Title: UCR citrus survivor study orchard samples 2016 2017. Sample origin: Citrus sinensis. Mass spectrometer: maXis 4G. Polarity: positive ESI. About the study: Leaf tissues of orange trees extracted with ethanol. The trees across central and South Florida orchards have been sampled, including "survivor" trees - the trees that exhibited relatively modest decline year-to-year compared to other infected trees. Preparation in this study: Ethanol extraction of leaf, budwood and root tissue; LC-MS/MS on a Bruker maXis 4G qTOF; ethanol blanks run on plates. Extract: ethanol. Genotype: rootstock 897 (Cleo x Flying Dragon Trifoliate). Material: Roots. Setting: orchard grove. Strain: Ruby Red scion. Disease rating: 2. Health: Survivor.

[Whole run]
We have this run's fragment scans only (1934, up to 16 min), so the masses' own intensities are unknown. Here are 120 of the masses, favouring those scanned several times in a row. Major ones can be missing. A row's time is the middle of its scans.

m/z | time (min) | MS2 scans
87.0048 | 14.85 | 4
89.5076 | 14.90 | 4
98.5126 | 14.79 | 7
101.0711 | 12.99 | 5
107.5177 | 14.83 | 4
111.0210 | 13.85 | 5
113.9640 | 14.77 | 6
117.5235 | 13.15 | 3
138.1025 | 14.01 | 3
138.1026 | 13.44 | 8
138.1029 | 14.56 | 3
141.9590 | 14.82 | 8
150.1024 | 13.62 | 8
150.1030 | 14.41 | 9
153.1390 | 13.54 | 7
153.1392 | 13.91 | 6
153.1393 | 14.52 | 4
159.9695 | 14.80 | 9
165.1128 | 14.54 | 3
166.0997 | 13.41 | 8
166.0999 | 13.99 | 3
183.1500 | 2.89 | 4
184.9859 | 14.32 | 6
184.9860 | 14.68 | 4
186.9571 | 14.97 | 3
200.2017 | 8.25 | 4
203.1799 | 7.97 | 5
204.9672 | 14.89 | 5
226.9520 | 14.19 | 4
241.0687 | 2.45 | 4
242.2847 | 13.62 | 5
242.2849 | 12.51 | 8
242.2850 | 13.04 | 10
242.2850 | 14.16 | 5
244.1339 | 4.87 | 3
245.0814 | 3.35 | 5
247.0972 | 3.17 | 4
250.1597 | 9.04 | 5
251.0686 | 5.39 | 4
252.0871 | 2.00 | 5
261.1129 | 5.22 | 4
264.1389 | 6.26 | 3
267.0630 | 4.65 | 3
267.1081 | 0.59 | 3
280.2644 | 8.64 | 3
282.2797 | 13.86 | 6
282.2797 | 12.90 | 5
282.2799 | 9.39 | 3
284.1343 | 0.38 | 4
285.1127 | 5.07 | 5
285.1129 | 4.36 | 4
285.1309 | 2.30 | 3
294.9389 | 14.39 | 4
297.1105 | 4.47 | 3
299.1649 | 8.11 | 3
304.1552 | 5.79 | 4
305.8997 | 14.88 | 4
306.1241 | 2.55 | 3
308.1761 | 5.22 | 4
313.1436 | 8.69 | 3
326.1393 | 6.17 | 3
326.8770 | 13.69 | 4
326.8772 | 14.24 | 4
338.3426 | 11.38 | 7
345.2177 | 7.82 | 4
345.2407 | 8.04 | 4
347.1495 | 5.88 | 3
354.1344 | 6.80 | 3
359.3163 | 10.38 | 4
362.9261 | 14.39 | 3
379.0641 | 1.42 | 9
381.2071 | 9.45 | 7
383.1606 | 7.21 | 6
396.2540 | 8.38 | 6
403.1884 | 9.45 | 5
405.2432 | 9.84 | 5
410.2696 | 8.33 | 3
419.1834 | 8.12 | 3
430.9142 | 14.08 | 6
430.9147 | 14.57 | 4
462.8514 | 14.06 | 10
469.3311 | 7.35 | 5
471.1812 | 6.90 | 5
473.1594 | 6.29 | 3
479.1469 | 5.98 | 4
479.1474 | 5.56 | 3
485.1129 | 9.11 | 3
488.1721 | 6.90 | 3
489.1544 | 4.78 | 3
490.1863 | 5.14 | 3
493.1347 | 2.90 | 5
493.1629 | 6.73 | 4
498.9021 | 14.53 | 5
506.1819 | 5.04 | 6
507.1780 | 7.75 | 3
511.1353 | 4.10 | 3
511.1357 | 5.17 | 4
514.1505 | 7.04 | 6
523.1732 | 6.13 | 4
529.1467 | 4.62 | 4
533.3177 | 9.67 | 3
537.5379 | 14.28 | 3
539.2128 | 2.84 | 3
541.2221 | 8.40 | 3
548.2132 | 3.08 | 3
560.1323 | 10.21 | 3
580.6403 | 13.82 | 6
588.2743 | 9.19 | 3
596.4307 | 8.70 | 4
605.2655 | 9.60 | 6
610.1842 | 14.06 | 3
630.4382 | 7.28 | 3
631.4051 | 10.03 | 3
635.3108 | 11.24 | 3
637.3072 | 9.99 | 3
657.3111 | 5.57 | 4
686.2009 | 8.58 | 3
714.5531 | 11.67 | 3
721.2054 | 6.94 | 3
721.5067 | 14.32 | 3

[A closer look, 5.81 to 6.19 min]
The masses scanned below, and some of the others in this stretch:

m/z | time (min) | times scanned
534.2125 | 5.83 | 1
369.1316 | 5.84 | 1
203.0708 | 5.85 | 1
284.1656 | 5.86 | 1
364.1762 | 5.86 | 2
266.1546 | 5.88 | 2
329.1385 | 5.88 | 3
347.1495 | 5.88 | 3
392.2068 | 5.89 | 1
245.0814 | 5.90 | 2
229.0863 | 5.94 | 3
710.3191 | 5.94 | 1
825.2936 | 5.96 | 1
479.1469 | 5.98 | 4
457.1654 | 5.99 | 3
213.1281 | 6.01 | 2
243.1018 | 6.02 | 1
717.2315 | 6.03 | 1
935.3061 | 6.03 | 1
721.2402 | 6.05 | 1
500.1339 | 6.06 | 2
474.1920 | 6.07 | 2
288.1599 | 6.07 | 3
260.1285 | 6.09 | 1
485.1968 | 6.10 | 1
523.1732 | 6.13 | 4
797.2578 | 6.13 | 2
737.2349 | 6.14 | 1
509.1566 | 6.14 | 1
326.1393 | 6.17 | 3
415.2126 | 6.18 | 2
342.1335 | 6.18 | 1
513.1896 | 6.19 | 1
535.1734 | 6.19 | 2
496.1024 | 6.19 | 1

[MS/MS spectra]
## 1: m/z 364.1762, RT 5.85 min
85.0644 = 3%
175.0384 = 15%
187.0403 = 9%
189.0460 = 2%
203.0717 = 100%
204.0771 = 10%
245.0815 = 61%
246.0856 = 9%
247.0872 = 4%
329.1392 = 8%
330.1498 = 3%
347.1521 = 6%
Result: Likely formula C19H22O6 ([M+NH4]+, ion C19H26NO6+). Likely class: Coumarins and derivatives.
Assigned peaks: m/z 347.1521 C19H23O6+ (loss of NH3) | m/z 329.1392 C19H21O5+ (loss of H2O + NH3) | m/z 245.0815 C14H13O4+ | m/z 203.0717 C12H11O3+ | m/z 187.0403 C11H7O3+ | m/z 175.0384 C10H7O3+
Possible structures for C19H22O6 [M+NH4]+ (probability): CC(C)CC(=O)OC1C(O)c2c(ccc3ccc(=O)oc23)OC1(C)C: 8% | CC(C)CC(=O)OC1c2c(ccc3ccc(=O)oc23)OC(C)(C)C1O: 4% | CCC(C)C(=O)OC1c2c(ccc3ccc(=O)oc23)OC(C)(C)C1O: 3% | something else: 85%

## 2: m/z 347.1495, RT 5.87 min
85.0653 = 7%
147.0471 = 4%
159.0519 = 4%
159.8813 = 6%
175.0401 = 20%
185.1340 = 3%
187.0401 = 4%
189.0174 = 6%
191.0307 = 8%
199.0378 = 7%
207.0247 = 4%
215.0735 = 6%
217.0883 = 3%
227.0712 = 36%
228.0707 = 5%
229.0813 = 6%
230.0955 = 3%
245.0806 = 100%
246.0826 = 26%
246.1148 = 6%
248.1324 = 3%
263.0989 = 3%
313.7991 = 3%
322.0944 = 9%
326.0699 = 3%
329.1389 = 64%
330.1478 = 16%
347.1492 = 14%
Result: Appears at about the same time as scan 1, and the two masses fit one molecule, C19H22O6, as [M+NH4]+ there and [M+H]+ here. That would make the ion C19H23O6+.
Assigned peaks: m/z 347.1492 precursor | m/z 329.1389 C19H21O5+ (loss of H2O) | m/z 245.0806 C14H13O4+ | m/z 227.0712 C14H11O3+ | m/z 187.0401 C11H7O3+ | m/z 175.0401 C10H7O3+ | m/z 85.0653 C5H9O+
Possible structures for C19H22O6 [M+H]+ (probability): CC(C)CC(=O)OC1C(O)c2c(ccc3ccc(=O)oc23)OC1(C)C: 47% | CCC(C)C(=O)OC1C(O)c2c(ccc3ccc(=O)oc23)OC1(C)C: 8% | CC(C)CC(=O)OC1c2c(ccc3ccc(=O)oc23)OC(C)(C)C1O: 3% | something else: 42%

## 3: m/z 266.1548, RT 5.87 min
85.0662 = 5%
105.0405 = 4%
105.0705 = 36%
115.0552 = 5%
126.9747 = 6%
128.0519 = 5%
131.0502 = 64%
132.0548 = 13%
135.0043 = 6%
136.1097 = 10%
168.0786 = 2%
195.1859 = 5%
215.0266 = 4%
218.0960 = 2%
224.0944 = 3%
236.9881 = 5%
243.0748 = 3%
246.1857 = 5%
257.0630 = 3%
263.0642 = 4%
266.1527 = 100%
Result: The ion is C18H20NO+. A better scan would help confirm this.
Assigned peaks: m/z 266.1527 precursor | m/z 131.0502 C9H7O+ | m/z 115.0552 C9H7+ | m/z 105.0705 C8H9+ | m/z 85.0662 C5H9O+

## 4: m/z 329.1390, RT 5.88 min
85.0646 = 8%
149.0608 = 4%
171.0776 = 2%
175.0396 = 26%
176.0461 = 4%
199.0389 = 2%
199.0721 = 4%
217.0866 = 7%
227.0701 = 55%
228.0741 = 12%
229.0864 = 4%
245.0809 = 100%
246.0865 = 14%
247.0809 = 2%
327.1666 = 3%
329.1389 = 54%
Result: Elutes with scan 1, and together they fit one molecule, C19H22O6, as [M+NH4]+ there and [M+H-H2O]+ here. The ion is then C19H21O5+.
Assigned peaks: m/z 329.1389 precursor | m/z 245.0809 C14H13O4+ (loss of C5H8O) | m/z 227.0701 C14H11O3+ | m/z 217.0866 C13H13O3+ | m/z 175.0396 C10H7O3+ | m/z 85.0646 C5H9O+

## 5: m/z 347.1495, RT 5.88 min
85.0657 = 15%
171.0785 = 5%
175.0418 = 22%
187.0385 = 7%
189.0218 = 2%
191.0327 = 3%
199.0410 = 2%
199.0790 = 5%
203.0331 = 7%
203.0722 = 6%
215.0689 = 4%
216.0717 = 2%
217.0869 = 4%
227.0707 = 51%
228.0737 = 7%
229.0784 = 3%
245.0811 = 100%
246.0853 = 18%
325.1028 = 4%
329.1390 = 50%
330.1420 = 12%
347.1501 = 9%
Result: Comes out with scan 1, and the two masses fit one molecule, C19H22O6, as [M+NH4]+ there and [M+H]+ here. That would make the ion C19H23O6+.
Assigned peaks: m/z 347.1501 precursor | m/z 329.1390 C19H21O5+ (loss of H2O) | m/z 245.0811 C14H13O4+ | m/z 227.0707 C14H11O3+ | m/z 203.0722 C12H11O3+ | m/z 203.0331 C11H7O4+ | m/z 187.0385 C11H7O3+ | m/z 85.0657 C5H9O+
Possible structures for C19H22O6 [M+H]+ (probability): CC(C)CC(=O)OC1C(O)c2c(ccc3ccc(=O)oc23)OC1(C)C: 47% | CCC(C)C(=O)OC1C(O)c2c(ccc3ccc(=O)oc23)OC1(C)C: 8% | CC(C)CC(=O)OC1c2c(ccc3ccc(=O)oc23)OC(C)(C)C1O: 3% | something else: 42%

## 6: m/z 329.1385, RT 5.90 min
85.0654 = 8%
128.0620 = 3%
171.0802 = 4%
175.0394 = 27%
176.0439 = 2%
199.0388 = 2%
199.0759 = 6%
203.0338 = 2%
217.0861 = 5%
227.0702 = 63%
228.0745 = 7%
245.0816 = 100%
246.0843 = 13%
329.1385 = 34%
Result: Elutes with scan 1, and the two masses fit one molecule, C19H22O6, as [M+NH4]+ there and [M+H-H2O]+ here. So this ion is probably C19H21O5+.
Assigned peaks: m/z 329.1385 precursor | m/z 245.0816 C14H13O4+ (loss of C5H8O) | m/z 227.0702 C14H11O3+ | m/z 217.0861 C13H13O3+ | m/z 199.0759 C13H11O2+ | m/z 175.0394 C10H7O3+ | m/z 85.0654 C5H9O+

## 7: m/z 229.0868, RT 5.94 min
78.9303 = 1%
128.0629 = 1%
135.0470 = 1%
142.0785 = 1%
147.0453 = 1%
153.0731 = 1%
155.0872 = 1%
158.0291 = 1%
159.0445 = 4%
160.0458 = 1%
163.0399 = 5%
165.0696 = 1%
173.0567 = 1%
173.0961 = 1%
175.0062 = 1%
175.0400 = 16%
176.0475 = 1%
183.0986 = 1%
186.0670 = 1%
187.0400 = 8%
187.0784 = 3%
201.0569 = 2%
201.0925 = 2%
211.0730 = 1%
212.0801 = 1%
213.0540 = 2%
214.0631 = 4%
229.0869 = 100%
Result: The ion is C14H13O3+.
Assigned peaks: m/z 229.0869 precursor | m/z 213.0540 C13H9O3+ (loss of CH4) | m/z 201.0925 C13H13O2+ (loss of CO) | m/z 201.0569 C12H9O3+ (loss of C2H4) | m/z 187.0400 C11H7O3+ (loss of C3H6) | m/z 175.0400 C10H7O3+ (loss of C4H6) | m/z 173.0961 C12H13O+ (loss of C2O2) | m/z 165.0696 C13H9+ (loss of CH2O2 + H2O) | m/z 163.0399 C9H7O3+ (loss of C5H6) | m/z 159.0445 C10H7O2+ (loss of C4H6O) | m/z 155.0872 C12H11+ (loss of C2H2O3) | m/z 147.0453 C9H7O2+ (loss of C5H6O)

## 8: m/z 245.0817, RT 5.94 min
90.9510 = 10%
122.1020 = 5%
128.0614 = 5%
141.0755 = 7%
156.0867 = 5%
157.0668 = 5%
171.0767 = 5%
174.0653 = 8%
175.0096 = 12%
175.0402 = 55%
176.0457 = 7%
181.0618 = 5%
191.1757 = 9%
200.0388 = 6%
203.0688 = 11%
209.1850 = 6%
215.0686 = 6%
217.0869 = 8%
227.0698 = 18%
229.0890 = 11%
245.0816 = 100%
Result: Tentative composition C14H13O4+. May be an in-source fragment.

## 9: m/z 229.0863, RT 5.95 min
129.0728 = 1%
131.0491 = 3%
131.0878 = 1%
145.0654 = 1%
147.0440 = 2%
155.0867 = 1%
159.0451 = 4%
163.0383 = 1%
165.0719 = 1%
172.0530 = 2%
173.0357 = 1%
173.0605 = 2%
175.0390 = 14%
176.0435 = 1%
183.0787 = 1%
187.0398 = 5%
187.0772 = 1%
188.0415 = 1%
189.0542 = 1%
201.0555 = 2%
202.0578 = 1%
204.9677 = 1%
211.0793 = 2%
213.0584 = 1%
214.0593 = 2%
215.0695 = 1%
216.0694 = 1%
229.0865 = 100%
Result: The ion is C14H13O3+.
Assigned peaks: m/z 229.0865 precursor | m/z 215.0695 C13H11O3+ (loss of CH2) | m/z 201.0555 C12H9O3+ (loss of C2H4) | m/z 189.0542 C11H9O3+ (loss of C3H4) | m/z 187.0772 C12H11O2+ (loss of C2H2O) | m/z 187.0398 C11H7O3+ (loss of C3H6) | m/z 175.0390 C10H7O3+ (loss of C4H6) | m/z 173.0605 C11H9O2+ (loss of C3H4O) | m/z 165.0719 C13H9+ (loss of CH2O2 + H2O) | m/z 163.0383 C9H7O3+ (loss of C5H6) | m/z 159.0451 C10H7O2+ (loss of C4H6O) | m/z 155.0867 C12H11+ (loss of C2H2O3) | m/z 147.0440 C9H7O2+ (loss of C5H6O) | m/z 145.0654 C10H9O+ (loss of C4H4O2) | m/z 131.0491 C9H7O+ (loss of C5H6O2)

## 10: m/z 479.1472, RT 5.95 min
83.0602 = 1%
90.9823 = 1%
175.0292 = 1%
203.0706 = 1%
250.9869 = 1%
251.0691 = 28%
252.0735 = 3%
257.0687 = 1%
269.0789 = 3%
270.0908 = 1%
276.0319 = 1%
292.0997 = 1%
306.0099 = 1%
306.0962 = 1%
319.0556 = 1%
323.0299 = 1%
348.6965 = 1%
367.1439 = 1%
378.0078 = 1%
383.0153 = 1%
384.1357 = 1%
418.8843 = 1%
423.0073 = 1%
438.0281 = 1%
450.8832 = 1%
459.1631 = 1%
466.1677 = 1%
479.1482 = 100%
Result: The ion is C28H24NaO6+. A better scan would help confirm this.
Assigned peaks: m/z 479.1482 precursor | m/z 269.0789 C14H14NaO4+

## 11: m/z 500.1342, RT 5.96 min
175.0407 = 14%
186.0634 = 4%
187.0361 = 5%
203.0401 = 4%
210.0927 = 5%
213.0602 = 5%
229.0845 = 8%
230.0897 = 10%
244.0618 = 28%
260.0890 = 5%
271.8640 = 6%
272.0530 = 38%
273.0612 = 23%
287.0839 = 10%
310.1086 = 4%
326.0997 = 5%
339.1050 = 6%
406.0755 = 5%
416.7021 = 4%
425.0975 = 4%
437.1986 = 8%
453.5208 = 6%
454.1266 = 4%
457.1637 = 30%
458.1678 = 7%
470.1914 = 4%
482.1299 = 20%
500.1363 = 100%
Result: Tentative composition C28H22NO8+.
Assigned peaks: m/z 500.1363 precursor | m/z 454.1266 C27H20NO6+ (loss of CH2O2) | m/z 310.1086 C18H16NO4+ | m/z 273.0612 C11H13O8+ | m/z 244.0618 C13H10NO4+ | m/z 210.0927 C14H12NO+ | m/z 175.0407 C10H7O3+

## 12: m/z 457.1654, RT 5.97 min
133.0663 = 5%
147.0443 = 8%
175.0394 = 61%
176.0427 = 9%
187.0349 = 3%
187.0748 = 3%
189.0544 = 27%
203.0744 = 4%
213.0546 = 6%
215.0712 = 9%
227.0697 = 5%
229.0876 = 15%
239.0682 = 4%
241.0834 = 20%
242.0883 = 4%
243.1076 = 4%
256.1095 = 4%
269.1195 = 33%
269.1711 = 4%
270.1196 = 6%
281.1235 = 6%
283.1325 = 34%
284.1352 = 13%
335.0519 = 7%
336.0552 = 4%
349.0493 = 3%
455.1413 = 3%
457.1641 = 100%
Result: Likely formula C28H24O6 ([M+H]+, ion C28H25O6+).
Assigned peaks: m/z 457.1641 precursor | m/z 283.1325 C18H19O3+ | m/z 269.1195 C17H17O3+ | m/z 229.0876 C14H13O3+ | m/z 227.0697 C14H11O3+ | m/z 215.0712 C13H11O3+ | m/z 213.0546 C13H9O3+ | m/z 189.0544 C11H9O3+ | m/z 187.0748 C12H11O2+ | m/z 175.0394 C10H7O3+ | m/z 147.0443 C9H7O2+ | m/z 133.0663 C9H9O+

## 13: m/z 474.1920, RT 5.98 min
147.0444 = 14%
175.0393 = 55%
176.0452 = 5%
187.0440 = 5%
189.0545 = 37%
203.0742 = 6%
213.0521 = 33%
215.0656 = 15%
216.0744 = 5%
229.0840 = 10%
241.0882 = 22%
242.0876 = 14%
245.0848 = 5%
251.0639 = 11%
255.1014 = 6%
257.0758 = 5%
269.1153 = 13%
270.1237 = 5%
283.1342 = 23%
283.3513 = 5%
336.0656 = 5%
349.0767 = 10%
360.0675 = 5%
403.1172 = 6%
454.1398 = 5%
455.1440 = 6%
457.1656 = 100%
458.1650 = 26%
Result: Elutes with scan 12, and the two masses fit one molecule, C28H24O6, as [M+H]+ there and [M+NH4]+ here. That would make the ion C28H28NO6+.
Assigned peaks: m/z 458.1650 C27H24NO6+ (loss of CH4) | m/z 457.1656 C28H25O6+ (loss of NH3) | m/z 403.1172 C24H19O6+ (loss of C4H9N) | m/z 283.1342 C18H19O3+ | m/z 255.1014 C16H15O3+ | m/z 241.0882 C15H13O3+ | m/z 189.0545 C11H9O3+ | m/z 175.0393 C10H7O3+ | m/z 147.0444 C9H7O2+

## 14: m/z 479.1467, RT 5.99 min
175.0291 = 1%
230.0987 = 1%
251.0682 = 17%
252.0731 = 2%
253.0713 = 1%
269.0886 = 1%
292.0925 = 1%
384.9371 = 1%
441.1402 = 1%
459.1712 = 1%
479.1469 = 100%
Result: Elutes with scan 12, and together they fit one molecule, C28H24O6, as [M+H]+ there and [M+Na]+ here. So this ion is probably C28H24NaO6+.
Assigned peaks: m/z 479.1469 precursor | m/z 251.0682 C14H12NaO3+

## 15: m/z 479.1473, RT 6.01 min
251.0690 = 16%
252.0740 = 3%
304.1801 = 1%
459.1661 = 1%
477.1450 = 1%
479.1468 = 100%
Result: Appears at about the same time as scan 12, and the two masses fit one molecule, C28H24O6, as [M+H]+ there and [M+Na]+ here. That would make the ion C28H24NaO6+.

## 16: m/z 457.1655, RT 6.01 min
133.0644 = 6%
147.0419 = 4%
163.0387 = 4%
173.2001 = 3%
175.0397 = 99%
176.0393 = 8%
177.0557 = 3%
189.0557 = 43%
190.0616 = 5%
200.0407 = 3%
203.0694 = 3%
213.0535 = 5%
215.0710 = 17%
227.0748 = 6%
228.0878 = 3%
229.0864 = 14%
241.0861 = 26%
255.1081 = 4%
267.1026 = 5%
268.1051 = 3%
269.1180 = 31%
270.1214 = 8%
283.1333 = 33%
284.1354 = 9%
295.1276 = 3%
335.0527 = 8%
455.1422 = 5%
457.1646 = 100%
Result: Likely formula C28H24O6 ([M+H]+, ion C28H25O6+).
Assigned peaks: m/z 457.1646 precursor | m/z 283.1333 C18H19O3+ | m/z 269.1180 C17H17O3+ | m/z 267.1026 C17H15O3+ | m/z 241.0861 C15H13O3+ | m/z 229.0864 C14H13O3+ | m/z 215.0710 C13H11O3+ | m/z 213.0535 C13H9O3+ | m/z 189.0557 C11H9O3+ | m/z 175.0397 C10H7O3+ | m/z 163.0387 C9H7O3+ | m/z 133.0644 C9H9O+

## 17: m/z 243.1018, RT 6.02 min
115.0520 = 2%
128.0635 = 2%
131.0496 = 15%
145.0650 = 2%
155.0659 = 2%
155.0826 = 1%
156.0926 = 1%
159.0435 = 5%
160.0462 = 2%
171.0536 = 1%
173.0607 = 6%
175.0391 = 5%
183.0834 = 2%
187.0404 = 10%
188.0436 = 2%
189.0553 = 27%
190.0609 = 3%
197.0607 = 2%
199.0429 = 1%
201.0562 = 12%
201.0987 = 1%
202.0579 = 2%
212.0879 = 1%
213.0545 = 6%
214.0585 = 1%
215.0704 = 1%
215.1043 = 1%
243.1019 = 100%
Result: The ion is C15H15O3+.
Assigned peaks: m/z 243.1019 precursor | m/z 215.0704 C13H11O3+ (loss of C2H4) | m/z 213.0545 C13H9O3+ (loss of C2H6) | m/z 201.0562 C12H9O3+ (loss of C3H6) | m/z 197.0607 C13H9O2+ (loss of C2H6O) | m/z 189.0553 C11H9O3+ (loss of C4H6) | m/z 187.0404 C11H7O3+ (loss of C4H8) | m/z 175.0391 C10H7O3+ (loss of C5H8) | m/z 173.0607 C11H9O2+ (loss of C4H6O) | m/z 159.0435 C10H7O2+ (loss of C5H8O) | m/z 145.0650 C10H9O+ (loss of C5H6O2) | m/z 131.0496 C9H7O+

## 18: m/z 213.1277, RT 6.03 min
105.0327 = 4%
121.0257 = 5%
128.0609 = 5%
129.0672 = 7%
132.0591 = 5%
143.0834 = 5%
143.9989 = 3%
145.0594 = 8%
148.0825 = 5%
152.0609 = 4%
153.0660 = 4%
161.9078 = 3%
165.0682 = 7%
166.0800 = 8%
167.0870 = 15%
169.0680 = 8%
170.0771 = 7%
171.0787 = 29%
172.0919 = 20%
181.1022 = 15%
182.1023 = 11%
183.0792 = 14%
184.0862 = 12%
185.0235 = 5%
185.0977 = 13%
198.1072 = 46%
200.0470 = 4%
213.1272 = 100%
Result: The ion is C15H17O+. A better scan would help confirm this.

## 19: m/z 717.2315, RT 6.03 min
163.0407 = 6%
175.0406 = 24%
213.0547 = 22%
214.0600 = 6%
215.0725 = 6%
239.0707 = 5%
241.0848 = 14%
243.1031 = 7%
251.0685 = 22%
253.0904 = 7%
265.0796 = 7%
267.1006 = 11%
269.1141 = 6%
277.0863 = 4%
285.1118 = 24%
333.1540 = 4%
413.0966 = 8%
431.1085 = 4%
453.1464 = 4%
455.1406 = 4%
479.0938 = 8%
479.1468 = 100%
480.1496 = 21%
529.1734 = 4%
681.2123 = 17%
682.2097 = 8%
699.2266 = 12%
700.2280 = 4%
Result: Losses from the precursor: H2O to 699.2266, 2 H2O to 681.2123.

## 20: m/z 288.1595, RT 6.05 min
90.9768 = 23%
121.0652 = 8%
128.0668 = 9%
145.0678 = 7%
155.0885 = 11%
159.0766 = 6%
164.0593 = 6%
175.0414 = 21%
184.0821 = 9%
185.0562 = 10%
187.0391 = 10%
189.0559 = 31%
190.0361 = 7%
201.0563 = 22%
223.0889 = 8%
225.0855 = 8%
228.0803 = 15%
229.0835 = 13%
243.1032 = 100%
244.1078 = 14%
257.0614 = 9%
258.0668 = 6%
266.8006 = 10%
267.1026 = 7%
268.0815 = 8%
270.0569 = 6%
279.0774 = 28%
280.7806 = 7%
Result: The ion is C17H22NO3+.
Assigned peaks: m/z 243.1032 C15H15O3+ (loss of C2H7N) | m/z 201.0563 C12H9O3+ (loss of C5H13N) | m/z 189.0559 C11H9O3+ (loss of C6H13N) | m/z 187.0391 C11H7O3+ | m/z 121.0652 C8H9O+

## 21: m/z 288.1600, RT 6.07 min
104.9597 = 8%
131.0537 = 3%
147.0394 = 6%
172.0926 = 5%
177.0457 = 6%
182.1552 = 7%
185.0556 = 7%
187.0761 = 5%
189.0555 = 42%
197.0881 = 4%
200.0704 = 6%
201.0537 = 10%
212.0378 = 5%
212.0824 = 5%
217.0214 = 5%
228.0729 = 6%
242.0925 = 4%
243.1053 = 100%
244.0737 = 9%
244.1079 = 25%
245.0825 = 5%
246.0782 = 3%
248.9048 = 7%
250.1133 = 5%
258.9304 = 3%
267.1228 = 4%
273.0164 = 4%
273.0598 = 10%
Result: The ion is C17H22NO3+. A better scan would help confirm this. Some main peaks are unassigned, so the spectrum may be mixed.

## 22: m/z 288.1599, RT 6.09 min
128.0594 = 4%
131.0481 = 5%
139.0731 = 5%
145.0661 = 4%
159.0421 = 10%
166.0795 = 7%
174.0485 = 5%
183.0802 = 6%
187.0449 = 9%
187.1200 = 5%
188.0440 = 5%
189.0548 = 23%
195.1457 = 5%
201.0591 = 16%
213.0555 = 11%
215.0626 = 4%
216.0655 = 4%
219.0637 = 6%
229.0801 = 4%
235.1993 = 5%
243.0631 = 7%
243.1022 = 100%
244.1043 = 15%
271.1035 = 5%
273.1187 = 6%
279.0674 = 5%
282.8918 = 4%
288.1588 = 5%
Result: The ion is C17H22NO3+.
Assigned peaks: m/z 288.1588 precursor | m/z 243.1022 C15H15O3+ (loss of C2H7N) | m/z 216.0655 C12H10NO3+ (loss of C5H12) | m/z 189.0548 C11H9O3+ (loss of C6H13N) | m/z 183.0802 C13H11O+ | m/z 145.0661 C10H9O+ | m/z 131.0481 C9H7O+

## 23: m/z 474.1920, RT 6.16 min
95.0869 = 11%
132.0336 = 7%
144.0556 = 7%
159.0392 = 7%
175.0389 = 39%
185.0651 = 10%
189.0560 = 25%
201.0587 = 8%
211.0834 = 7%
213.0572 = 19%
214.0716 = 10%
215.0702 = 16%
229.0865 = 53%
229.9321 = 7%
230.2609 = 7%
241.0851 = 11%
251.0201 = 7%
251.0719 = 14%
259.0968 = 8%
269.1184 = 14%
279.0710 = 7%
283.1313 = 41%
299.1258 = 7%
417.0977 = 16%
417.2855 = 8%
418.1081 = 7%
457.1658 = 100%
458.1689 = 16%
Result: Appears at about the same time as scan 12, and the two masses fit one molecule, C28H24O6, as [M+H]+ there and [M+NH4]+ here. That would make the ion C28H28NO6+.
Assigned peaks: m/z 457.1658 C28H25O6+ (loss of NH3) | m/z 283.1313 C18H19O3+ | m/z 269.1184 C17H17O3+ | m/z 259.0968 C15H15O4+ | m/z 251.0719 C16H11O3+ | m/z 241.0851 C15H13O3+ | m/z 229.0865 C14H13O3+ | m/z 215.0702 C13H11O3+ | m/z 214.0716 C9H12NO5+ | m/z 189.0560 C11H9O3+ | m/z 175.0389 C10H7O3+ | m/z 95.0869 C7H11+

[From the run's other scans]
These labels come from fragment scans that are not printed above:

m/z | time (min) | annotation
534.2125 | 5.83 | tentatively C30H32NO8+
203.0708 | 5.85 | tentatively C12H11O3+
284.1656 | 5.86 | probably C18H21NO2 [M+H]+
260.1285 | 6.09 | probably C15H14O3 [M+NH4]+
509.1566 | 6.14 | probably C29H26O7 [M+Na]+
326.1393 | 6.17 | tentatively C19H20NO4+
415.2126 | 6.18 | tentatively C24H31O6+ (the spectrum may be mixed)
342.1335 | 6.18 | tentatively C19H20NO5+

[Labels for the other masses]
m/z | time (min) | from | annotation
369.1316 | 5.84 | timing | probably [M+Na]+ of the molecule that gives 347.1495 (C19H22O6)
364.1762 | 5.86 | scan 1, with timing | probably [M+NH4]+ of the molecule that gives 347.1495 (C19H22O6)
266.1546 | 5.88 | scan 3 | probably C18H20NO+
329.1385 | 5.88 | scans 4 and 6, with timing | probably [M+H-H2O]+ of the molecule that gives 347.1495 (C19H22O6)
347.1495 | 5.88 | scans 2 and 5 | probably C19H22O6 [M+H]+
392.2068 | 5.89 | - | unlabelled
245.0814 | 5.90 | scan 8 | tentatively C14H13O4+
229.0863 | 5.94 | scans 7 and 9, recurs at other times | C14H13O3+ (perhaps background, or a peak's tail)
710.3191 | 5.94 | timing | probably [2M+NH4]+ of the molecule that gives 347.1495 (C19H22O6)
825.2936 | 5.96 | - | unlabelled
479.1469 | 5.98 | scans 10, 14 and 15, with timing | probably [M+Na]+ of the molecule that gives 457.1654 (C28H24O6)
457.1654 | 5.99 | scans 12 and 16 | probably C28H24O6 [M+H]+
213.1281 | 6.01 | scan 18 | probably C15H17O+
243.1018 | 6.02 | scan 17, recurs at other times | C15H15O3+ (perhaps background, or a peak's tail)
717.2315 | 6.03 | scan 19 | unlabelled
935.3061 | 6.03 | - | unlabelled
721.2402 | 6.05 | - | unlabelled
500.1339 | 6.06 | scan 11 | tentatively C28H22NO8+
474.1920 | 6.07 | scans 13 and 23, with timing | probably [M+NH4]+ of the molecule that gives 457.1654 (C28H24O6)
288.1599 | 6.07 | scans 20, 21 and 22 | C17H22NO3+
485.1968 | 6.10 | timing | probably [2M+H]+ of the molecule that gives 260.1285 (C15H14O3)
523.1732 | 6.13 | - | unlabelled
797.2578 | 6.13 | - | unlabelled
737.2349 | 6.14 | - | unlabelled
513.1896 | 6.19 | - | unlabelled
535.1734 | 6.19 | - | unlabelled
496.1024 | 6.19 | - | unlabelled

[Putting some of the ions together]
- At 5.88 min, 5 masses probably come from one molecule, C19H22O6: 347.1495 [M+H]+, 369.1316 [M+Na]+, 364.1762 [M+NH4]+, 329.1385 [M+H-H2O]+ and 710.3191 [2M+NH4]+.
- At 5.99 min, 3 masses probably come from one molecule, C28H24O6: 457.1654 [M+H]+, 479.1469 [M+Na]+ and 474.1920 [M+NH4]+.
- At 6.09 min, 2 masses probably come from one molecule, C15H14O3: 260.1285 [M+NH4]+ and 485.1968 [2M+H]+.